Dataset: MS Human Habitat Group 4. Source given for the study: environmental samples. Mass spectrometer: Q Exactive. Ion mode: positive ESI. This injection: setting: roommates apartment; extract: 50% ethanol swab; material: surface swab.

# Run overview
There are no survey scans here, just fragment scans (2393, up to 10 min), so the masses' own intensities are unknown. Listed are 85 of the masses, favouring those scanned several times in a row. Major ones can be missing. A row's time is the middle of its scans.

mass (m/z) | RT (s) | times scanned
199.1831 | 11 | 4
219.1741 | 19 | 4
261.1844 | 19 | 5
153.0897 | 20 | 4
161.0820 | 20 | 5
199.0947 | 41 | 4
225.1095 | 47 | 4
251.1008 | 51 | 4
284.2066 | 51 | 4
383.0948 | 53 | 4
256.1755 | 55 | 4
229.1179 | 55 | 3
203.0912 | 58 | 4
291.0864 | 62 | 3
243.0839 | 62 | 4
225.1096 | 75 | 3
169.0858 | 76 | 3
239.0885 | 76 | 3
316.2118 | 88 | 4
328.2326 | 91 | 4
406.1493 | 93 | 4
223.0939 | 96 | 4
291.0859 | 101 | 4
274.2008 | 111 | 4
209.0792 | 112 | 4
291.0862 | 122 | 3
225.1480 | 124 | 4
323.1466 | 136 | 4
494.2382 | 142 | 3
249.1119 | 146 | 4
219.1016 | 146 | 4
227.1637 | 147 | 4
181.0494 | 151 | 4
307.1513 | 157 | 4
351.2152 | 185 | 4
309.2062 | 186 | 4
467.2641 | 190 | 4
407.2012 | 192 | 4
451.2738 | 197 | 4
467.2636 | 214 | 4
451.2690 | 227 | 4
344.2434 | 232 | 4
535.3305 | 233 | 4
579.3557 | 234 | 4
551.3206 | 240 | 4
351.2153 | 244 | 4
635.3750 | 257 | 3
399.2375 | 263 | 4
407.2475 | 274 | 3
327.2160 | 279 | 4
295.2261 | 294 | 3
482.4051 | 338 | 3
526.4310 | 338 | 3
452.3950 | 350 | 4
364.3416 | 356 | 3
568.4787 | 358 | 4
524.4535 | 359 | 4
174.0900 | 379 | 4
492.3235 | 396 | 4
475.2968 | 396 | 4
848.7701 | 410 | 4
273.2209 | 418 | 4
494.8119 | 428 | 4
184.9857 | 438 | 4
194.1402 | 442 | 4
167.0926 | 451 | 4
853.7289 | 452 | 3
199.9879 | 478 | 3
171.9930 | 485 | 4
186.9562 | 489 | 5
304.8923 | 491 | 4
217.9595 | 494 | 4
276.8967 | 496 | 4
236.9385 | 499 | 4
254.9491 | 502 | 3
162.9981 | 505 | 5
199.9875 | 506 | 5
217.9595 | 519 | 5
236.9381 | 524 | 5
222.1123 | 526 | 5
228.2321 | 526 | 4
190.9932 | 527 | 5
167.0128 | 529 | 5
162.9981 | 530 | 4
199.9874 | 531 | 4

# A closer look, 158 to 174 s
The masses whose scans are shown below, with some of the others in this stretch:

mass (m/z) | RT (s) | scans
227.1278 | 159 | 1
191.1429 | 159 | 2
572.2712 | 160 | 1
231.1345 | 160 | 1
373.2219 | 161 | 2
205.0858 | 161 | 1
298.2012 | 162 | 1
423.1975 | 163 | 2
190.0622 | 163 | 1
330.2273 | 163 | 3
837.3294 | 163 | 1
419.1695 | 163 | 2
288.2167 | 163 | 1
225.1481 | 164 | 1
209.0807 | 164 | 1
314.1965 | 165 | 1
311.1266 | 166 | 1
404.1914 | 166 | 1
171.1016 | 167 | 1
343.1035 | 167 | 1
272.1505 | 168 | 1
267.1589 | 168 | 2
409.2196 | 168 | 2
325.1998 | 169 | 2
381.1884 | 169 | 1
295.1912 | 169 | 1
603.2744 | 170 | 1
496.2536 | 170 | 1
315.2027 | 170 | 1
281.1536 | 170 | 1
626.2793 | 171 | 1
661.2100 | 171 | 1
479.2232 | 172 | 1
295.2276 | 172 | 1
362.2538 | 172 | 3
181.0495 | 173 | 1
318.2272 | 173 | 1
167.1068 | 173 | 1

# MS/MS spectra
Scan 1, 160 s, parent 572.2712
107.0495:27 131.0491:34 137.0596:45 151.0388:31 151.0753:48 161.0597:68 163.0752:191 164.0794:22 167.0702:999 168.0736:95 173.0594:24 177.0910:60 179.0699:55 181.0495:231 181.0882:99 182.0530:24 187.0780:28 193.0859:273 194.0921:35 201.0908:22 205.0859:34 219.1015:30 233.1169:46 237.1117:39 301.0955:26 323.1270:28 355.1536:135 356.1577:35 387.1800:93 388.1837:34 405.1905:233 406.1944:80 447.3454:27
Tentatively Ssioriside, COc1cc(CC(CO)C(COC2OCC(O)C(O)C2O)Cc2cc(OC)c(O)c(OC)c2)cc(OC)c1O or a related isomer (C27H38O12, [M+NH4]+).
Annotated peaks: 137.0596 = C8H9O2+; 151.0753 = C9H11O2+; 161.0597 = C10H9O2+; 163.0752 = C10H11O2+; 167.0702 = C9H11O3+; 177.0910 = C11H13O2+; 179.0699 = C10H11O3+; 181.0495 = C9H9O4+; 193.0859 = C11H13O3+; 233.1169 = C14H17O3+; 405.1905 = C22H29O7+

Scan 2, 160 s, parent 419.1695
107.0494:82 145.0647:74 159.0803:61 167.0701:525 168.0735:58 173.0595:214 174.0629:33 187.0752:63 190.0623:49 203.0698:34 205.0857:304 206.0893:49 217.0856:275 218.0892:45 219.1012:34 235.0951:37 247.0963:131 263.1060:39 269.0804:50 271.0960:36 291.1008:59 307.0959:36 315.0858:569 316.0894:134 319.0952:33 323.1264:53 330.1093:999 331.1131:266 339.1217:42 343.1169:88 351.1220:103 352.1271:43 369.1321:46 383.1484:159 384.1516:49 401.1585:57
[M+H]+ of C22H26O8; probably syringaresinol, COc1cc(C2OCC3C(c4cc(OC)c(O)c(OC)c4)OCC23)cc(OC)c1O or a near isomer.
Structure candidates for C22H26O8 [M+H]+, most likely first: syringaresinol, COc1cc(C2OCC3C(c4cc(OC)c(O)c(OC)c4)OCC23)cc(OC)c1O, p=0.40; something else, p=0.60
Annotated peaks: 107.0494 = C7H7O+; 145.0647 = C10H9O+; 159.0803 = C11H11O+; 167.0701 = C9H11O3+; 173.0595 = C11H9O2+; 187.0752 = C12H11O2+; 205.0857 = C12H13O3+; 217.0856 = C13H13O3+; 247.0963 = C14H15O4+; 269.0804 = C16H13O4+; 291.1008 = C19H15O3+; 315.0858 = C17H15O6+; 323.1264 = C20H19O4+; 330.1093 = C18H18O6+•; 339.1217 = C20H19O5+; 343.1169 = C19H19O6+ (loss of C3H8O2); 351.1220 = C21H19O5+; 369.1321 = C21H21O6+; 383.1484 = C22H23O6+ (loss of 2 H2O); 401.1585 = C22H25O7+ (loss of H2O)

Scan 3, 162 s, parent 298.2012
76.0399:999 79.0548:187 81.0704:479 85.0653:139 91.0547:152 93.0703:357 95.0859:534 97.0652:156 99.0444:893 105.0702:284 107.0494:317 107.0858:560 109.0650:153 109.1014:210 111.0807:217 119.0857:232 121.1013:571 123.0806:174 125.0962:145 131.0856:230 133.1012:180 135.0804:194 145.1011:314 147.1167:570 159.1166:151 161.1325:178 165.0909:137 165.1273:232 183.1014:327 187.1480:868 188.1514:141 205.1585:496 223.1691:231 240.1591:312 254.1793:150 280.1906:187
Tentatively the lipid FA 14:2;O amide of glycine (C16H27NO4, [M+H]+).
Annotated peaks: 76.0399 = C2H6NO2+; 79.0548 = C6H7+; 81.0704 = C6H9+; 85.0653 = C5H9O+; 91.0547 = C7H7+; 93.0703 = C7H9+; 95.0859 = C7H11+; 97.0652 = C6H9O+; 99.0444 = C5H7O2+; 105.0702 = C8H9+; 107.0494 = C7H7O+; 107.0858 = C8H11+; 109.0650 = C7H9O+; 109.1014 = C8H13+; 111.0807 = C7H11O+; 119.0857 = C9H11+; 121.1013 = C9H13+; 131.0856 = C10H11+; 133.1012 = C10H13+; 145.1011 = C11H13+; 147.1167 = C11H15+; 159.1166 = C12H15+; 161.1325 = C12H17+; 165.0909 = C10H13O2+; 165.1273 = C11H17O+; 183.1014 = C10H15O3+; 187.1480 = C14H19+; 205.1585 = C14H21O+ (loss of C2H7NO3); 223.1691 = C14H23O2+ (loss of C2H5NO2); 240.1591 = C13H22NO3+ (loss of C3H6O); 280.1906 = C16H26NO3+ (loss of H2O)

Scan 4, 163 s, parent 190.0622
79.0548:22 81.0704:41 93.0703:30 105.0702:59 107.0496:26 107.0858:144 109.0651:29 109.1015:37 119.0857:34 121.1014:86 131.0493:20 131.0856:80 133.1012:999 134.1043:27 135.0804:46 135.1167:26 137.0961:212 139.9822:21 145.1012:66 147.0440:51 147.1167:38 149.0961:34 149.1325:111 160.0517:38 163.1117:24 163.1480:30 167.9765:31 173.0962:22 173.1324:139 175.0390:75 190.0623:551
By mass alone: 107.0858 C8H11+.

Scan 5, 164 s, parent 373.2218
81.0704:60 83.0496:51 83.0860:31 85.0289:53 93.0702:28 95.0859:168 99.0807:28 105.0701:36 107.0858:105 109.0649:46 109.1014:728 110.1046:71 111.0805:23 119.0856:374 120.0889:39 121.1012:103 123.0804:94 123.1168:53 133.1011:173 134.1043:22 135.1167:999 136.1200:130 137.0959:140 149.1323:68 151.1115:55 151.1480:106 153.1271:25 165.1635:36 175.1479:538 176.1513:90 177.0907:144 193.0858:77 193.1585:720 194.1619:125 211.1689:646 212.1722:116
Likely formula C19H32O7 ([M+H]+, ion C19H33O7+).
Structure candidates for C19H32O7 [M+H]+, most likely first: CC1=CC(=O)CC(C)(C)C1CCC(C)OC1OC(CO)C(O)C(O)C1O, p=0.12; something else, p=0.88
Annotated peaks: 81.0704 = C6H9+; 83.0496 = C5H7O+; 85.0289 = C4H5O2+; 95.0859 = C7H11+; 107.0858 = C8H11+; 109.0649 = C7H9O+; 109.1014 = C8H13+; 119.0856 = C9H11+; 121.1012 = C9H13+; 123.1168 = C9H15+; 133.1011 = C10H13+; 135.1167 = C10H15+; 137.0959 = C9H13O+; 149.1323 = C11H17+; 151.1115 = C10H15O+; 151.1480 = C11H19+; 175.1479 = C13H19+; 177.0907 = C11H13O2+; 193.0858 = C11H13O3+; 193.1585 = C13H21O+; 211.1689 = C13H23O2+

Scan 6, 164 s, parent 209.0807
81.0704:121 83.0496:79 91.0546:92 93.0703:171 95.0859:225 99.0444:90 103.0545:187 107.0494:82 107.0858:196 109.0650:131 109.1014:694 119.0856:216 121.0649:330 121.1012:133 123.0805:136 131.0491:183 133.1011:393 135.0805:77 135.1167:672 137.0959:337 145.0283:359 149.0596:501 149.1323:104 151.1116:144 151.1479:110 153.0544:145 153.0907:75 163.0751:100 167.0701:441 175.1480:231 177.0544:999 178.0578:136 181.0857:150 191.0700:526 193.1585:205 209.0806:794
Tentatively Sinapaldehyde, COc1cc(C=CC=O)cc(OC)c1O (C11H12O4, [M+H]+).
Structure candidates for C11H12O4 [M+H]+, most likely first: Sinapaldehyde, COc1cc(C=CC=O)cc(OC)c1O, p=0.53; something else, p=0.47
Annotated peaks: 81.0704 = C6H9+; 83.0496 = C5H7O+; 91.0546 = C7H7+; 93.0703 = C7H9+; 95.0859 = C7H11+; 99.0444 = C5H7O2+; 103.0545 = C8H7+; 107.0494 = C7H7O+; 107.0858 = C8H11+; 109.0650 = C7H9O+; 109.1014 = C8H13+ (loss of C3O4); 119.0856 = C9H11+ (loss of C2H2O4); 121.0649 = C8H9O+ (loss of C3H4O3); 121.1012 = C9H13+ (loss of C2O4); 131.0491 = C9H7O+ (loss of C2H6O3); 137.0959 = C9H13O+ (loss of C2O3); 145.0283 = C9H5O2+; 149.0596 = C9H9O2+ (loss of C2H4O2); 153.0544 = C8H9O3+ (loss of C3H4O); 153.0907 = C9H13O2+ (loss of C2O2); 163.0751 = C10H11O2+ (loss of CH2O2); 167.0701 = C9H11O3+ (loss of C2H2O); 177.0544 = C10H9O3+ (loss of CH4O); 181.0857 = C10H13O3+ (loss of CO); 191.0700 = C11H11O3+ (loss of H2O); 209.0806 = C11H13O4+ precursor

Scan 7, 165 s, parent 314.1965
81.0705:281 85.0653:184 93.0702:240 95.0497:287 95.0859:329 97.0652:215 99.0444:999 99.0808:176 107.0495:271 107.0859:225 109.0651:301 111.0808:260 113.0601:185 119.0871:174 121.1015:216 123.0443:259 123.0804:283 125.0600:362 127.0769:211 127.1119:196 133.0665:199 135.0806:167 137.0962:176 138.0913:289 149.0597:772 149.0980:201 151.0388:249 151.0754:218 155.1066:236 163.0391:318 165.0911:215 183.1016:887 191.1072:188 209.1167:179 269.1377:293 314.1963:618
Tentative composition C16H28NO5+.
Annotated peaks: 81.0705 = C6H9+; 85.0653 = C5H9O+; 93.0702 = C7H9+; 95.0497 = C6H7O+; 95.0859 = C7H11+; 97.0652 = C6H9O+; 99.0444 = C5H7O2+; 99.0808 = C6H11O+; 107.0495 = C7H7O+; 107.0859 = C8H11+; 109.0651 = C7H9O+; 111.0808 = C7H11O+; 113.0601 = C6H9O2+; 121.1015 = C9H13+; 123.0443 = C7H7O2+; 125.0600 = C7H9O2+; 127.1119 = C8H15O+; 137.0962 = C9H13O+; 138.0913 = C8H12NO+; 149.0597 = C9H9O2+; 151.0388 = C8H7O3+; 151.0754 = C9H11O2+; 155.1066 = C9H15O2+; 163.0391 = C9H7O3+; 165.0911 = C10H13O2+; 183.1016 = C10H15O3+; 209.1167 = C12H17O3+; 269.1377 = C14H21O5+ (loss of C2H7N); 314.1963 = C16H28NO5+ precursor

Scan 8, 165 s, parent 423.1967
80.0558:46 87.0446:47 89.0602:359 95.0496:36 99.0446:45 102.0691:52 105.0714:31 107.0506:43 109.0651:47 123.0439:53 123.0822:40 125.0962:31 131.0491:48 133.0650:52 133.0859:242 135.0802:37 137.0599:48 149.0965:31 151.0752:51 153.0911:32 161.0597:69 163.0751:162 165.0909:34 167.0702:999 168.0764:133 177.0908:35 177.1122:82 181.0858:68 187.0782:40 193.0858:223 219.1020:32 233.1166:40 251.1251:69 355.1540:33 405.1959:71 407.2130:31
Candidate ion formulas, none certain: C17H31N2O10+ 0.49. By mass alone: 89.0602 C4H9O2+. Possible markers: 89.0602 (polyethylene glycol unit).

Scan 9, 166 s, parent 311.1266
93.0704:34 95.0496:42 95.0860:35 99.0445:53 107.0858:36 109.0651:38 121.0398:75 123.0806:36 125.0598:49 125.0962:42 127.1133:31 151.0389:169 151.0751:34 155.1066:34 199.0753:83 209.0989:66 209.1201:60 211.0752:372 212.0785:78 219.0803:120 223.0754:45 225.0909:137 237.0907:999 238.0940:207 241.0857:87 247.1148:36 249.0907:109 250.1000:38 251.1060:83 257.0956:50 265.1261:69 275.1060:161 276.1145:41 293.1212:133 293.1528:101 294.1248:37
Candidate ion formulas, none certain: C19H19O4+ 0.33; C14H20ClN4O2+ 0.08. Losses from the precursor: 2 H2O to 275.1060. By mass alone: 99.0445 C5H7O2+.

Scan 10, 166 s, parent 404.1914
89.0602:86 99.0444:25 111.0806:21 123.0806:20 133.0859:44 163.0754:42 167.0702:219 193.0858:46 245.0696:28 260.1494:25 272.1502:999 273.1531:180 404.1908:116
Likely formula C19H25N5O5 ([M+H]+, ion C19H26N5O5+).
Structure candidates for C19H25N5O5 [M+H]+, most likely first: CCCCCC(=O)Cc1cnc2c3ncn(C4OC(CO)C(O)C4O)c3ncn12 (in silico), p=0.18; Nc1nc(C#CCCCC2(O)CCC2)nc2c1ncn2C1OC(CO)C(O)C1O, p=0.03; something else, p=0.79
Annotated peaks: 163.0754 = C10H11O2+; 167.0702 = C9H11O3+; 193.0858 = C11H13O3+; 272.1502 = C14H18N5O+; 404.1908 = C19H26N5O5+ precursor

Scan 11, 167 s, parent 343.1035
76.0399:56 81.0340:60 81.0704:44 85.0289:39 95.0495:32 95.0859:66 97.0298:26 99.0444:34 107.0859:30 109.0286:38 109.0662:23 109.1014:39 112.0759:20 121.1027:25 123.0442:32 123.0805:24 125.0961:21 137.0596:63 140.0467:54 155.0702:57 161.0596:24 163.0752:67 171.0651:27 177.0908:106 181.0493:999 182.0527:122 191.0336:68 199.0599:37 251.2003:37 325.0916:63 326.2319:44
Tentative composition C15H19O9+. This scan alone may not settle the call.
Structure candidates for C15H20O10 [M+H-H2O]+, most likely first: COc1cc(C(=O)OCC2OC(O)C(O)C(O)C2O)cc(OC)c1O, p=0.22; Benzoic acid + 1O, 2MeO, O-Hex, COc1cc(C(=O)OC2OC(CO)C(O)C(O)C2O)cc(OC)c1O, p=0.05; something else, p=0.73
Annotated peaks: 81.0340 = C5H5O+; 81.0704 = C6H9+; 95.0859 = C7H11+; 137.0596 = C8H9O2+; 155.0702 = C8H11O3+; 163.0752 = C10H11O2+; 177.0908 = C11H13O2+; 181.0493 = C9H9O4+; 191.0336 = C10H7O4+; 325.0916 = C15H17O8+ (loss of H2O)

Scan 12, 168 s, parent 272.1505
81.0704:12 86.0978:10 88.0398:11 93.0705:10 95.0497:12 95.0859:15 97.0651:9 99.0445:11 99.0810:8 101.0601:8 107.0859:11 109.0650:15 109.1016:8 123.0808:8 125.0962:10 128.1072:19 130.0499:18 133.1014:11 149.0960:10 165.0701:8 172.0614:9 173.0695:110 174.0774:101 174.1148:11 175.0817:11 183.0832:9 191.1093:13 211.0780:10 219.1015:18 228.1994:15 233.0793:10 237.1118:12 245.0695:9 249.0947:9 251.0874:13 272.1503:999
Tentatively 1,N6-4-Oxo-(2E)-nonenal-adenine, CCCCCC(=O)Cc1cnc2c3[nH]cnc3ncn12 (C14H17N5O, [M+H]+).
Structure candidates for C14H17N5O [M+H]+, most likely first: 1,N6-4-Oxo-(2E)-nonenal-adenine, CCCCCC(=O)Cc1cnc2c3[nH]cnc3ncn12, p=0.66; something else, p=0.34
Annotated peaks: 81.0704 = C6H9+; 93.0705 = C7H9+; 95.0497 = C6H7O+; 95.0859 = C7H11+; 97.0651 = C6H9O+; 99.0810 = C6H11O+; 107.0859 = C8H11+; 109.0650 = C7H9O+; 109.1016 = C8H13+; 128.1072 = C7H14NO+; 133.1014 = C10H13+; 149.0960 = C10H13O+; 172.0614 = C8H6N5+; 173.0695 = C8H7N5+•; 174.0774 = C8H8N5+ (loss of C6H10O); 272.1503 = C14H18N5O+ precursor

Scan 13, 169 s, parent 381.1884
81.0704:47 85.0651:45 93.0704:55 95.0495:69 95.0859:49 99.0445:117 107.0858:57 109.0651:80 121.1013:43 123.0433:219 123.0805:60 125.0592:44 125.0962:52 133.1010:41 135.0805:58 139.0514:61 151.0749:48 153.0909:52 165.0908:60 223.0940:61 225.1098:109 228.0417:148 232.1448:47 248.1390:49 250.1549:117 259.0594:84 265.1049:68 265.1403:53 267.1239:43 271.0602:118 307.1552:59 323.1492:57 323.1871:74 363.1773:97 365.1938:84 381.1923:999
Tentative composition C20H29O7+. The call may need more than this one scan.
Annotated peaks: 81.0704 = C6H9+; 85.0651 = C5H9O+; 93.0704 = C7H9+; 95.0495 = C6H7O+; 95.0859 = C7H11+; 99.0445 = C5H7O2+; 107.0858 = C8H11+; 109.0651 = C7H9O+; 121.1013 = C9H13+; 123.0433 = C7H7O2+; 125.0592 = C7H9O2+; 133.1010 = C10H13+; 151.0749 = C9H11O2+; 153.0909 = C9H13O2+; 165.0908 = C10H13O2+; 267.1239 = C14H19O5+; 307.1552 = C17H23O5+ (loss of C3H6O2); 323.1492 = C17H23O6+ (loss of C3H6O); 323.1871 = C18H27O5+ (loss of C2H2O2); 381.1923 = C20H29O7+ precursor

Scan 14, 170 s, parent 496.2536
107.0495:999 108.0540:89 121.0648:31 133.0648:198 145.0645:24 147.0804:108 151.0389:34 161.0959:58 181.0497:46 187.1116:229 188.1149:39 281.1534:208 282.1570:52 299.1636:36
Tentatively OCC1OC(OC(CCc2ccc(O)cc2)CC(O)CCc2ccc(O)cc2)C(O)C(O)C1O or a related isomer (C25H34O9, [M+NH4]+).
Annotated peaks: 107.0495 = C7H7O+; 133.0648 = C9H9O+; 147.0804 = C10H11O+; 161.0959 = C11H13O+; 181.0497 = C9H9O4+; 187.1116 = C13H15O+

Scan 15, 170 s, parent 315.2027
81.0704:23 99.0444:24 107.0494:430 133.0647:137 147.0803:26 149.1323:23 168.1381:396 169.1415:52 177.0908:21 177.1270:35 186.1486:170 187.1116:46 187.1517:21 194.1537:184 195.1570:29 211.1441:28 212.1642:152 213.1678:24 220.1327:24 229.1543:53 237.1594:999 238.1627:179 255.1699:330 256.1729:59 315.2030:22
Candidate ion formulas, none certain: C14H27N4O4+ 0.33. By mass alone: 107.0494 C7H7O+.

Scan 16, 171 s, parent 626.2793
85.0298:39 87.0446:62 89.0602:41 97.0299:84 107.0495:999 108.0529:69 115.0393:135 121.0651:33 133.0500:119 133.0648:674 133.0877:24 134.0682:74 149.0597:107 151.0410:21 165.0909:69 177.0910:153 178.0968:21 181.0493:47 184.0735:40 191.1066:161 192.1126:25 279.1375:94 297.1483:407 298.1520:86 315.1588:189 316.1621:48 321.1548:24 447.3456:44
Likely formula C30H40O13 ([M+NH4]+, ion C30H44NO13+).
Structure candidates for C30H40O13 [M+NH4]+, most likely first: O=C(CCc1ccc(O)cc1)CC(CCc1ccc(O)cc1)OC1OC(CO)C(O)C(O)C1OC1OCC(O)(CO)C1O, p=0.05; O=C(CCc1ccc(O)cc1)CC(CCc1ccc(O)cc1)OC1OC(COC2OC(CO)C(O)C2O)C(O)C(O)C1O, p=0.04; O=C(CCc1ccc(O)cc1)CC(CCc1ccc(O)cc1)OC1OC(COC2OCC(O)(CO)C2O)C(O)C(O)C1O, p=0.04; O=C(CCc1ccc(O)cc1)CC(CCc1ccc(O)cc1)OC1OCC(O)C(OC2OC(CO)C(O)C(O)C2O)C1O, p=0.03; something else, p=0.84
Annotated peaks: 87.0446 = C4H7O2+; 89.0602 = C4H9O2+; 107.0495 = C7H7O+; 115.0393 = C5H7O3+; 133.0500 = C5H9O4+; 133.0648 = C9H9O+; 149.0597 = C9H9O2+; 165.0909 = C10H13O2+; 177.0910 = C11H13O2+; 181.0493 = C9H9O4+; 191.1066 = C12H15O2+; 279.1375 = C19H19O2+; 297.1483 = C19H21O3+; 315.1588 = C19H23O4+

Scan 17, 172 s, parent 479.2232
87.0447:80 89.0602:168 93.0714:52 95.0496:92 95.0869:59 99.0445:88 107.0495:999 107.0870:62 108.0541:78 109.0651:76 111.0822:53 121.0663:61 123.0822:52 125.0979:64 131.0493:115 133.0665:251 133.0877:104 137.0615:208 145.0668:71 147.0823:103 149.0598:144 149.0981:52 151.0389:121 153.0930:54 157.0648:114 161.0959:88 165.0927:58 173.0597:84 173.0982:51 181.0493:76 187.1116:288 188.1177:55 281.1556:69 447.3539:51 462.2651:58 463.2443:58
By mass alone: 109.0651 C7H9O+, 107.0495 C7H7O+, 99.0445 C5H7O2+, 95.0496 C6H7O+, 89.0602 C4H9O2+, 87.0447 C4H7O2+. Possible markers: 89.0602 (polyethylene glycol unit).

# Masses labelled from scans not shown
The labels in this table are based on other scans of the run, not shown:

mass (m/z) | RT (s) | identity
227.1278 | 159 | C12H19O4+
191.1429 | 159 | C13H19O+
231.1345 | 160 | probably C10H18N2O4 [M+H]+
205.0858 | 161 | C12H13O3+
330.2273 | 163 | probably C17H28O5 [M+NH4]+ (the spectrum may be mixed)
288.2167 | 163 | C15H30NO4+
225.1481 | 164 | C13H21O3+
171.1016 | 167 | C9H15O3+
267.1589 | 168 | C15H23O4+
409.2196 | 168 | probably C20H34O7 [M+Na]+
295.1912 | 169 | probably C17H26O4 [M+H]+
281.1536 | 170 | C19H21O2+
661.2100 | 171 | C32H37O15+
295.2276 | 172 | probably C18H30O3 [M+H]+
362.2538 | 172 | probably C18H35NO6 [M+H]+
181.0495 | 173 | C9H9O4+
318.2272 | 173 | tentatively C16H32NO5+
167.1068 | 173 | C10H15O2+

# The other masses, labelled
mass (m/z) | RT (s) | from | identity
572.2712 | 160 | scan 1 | tentatively Ssioriside or an isomer, C27H38O12 [M+NH4]+
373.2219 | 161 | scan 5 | probably C19H32O7 [M+H]+
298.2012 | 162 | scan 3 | tentatively FA 14:2;O amide of glycine, C16H27NO4 [M+H]+
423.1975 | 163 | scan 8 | unassigned
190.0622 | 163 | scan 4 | unassigned
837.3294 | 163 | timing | probably [2M+H]+ of the molecule that gives 419.1695 (likely syringaresinol or an isomer)
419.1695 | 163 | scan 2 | likely syringaresinol or an isomer, C22H26O8 [M+H]+
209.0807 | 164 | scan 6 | tentatively Sinapaldehyde, C11H12O4 [M+H]+
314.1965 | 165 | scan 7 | tentatively C16H28NO5+
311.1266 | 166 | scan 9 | unassigned
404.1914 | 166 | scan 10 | probably C19H25N5O5 [M+H]+
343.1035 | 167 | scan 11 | tentatively C15H19O9+
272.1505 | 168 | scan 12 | tentatively 1,N6-4-Oxo-(2E)-nonenal-adenine, C14H17N5O [M+H]+
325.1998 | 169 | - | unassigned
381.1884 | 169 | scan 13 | tentatively C20H29O7+
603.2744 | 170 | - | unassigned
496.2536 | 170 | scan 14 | tentatively OCC1OC(OC(CCc2ccc(O)cc2)CC(O)CCc2ccc(O)cc2)C(O)C(O)C1O or an isomer, C25H34O9 [M+NH4]+
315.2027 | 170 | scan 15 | unassigned
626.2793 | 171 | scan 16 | probably C30H40O13 [M+NH4]+
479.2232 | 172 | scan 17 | unassigned

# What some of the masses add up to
- At 163 s, 2 masses probably come from one molecule, likely syringaresinol or an isomer (C22H26O8): 419.1695 [M+H]+ and 837.3294 [2M+H]+.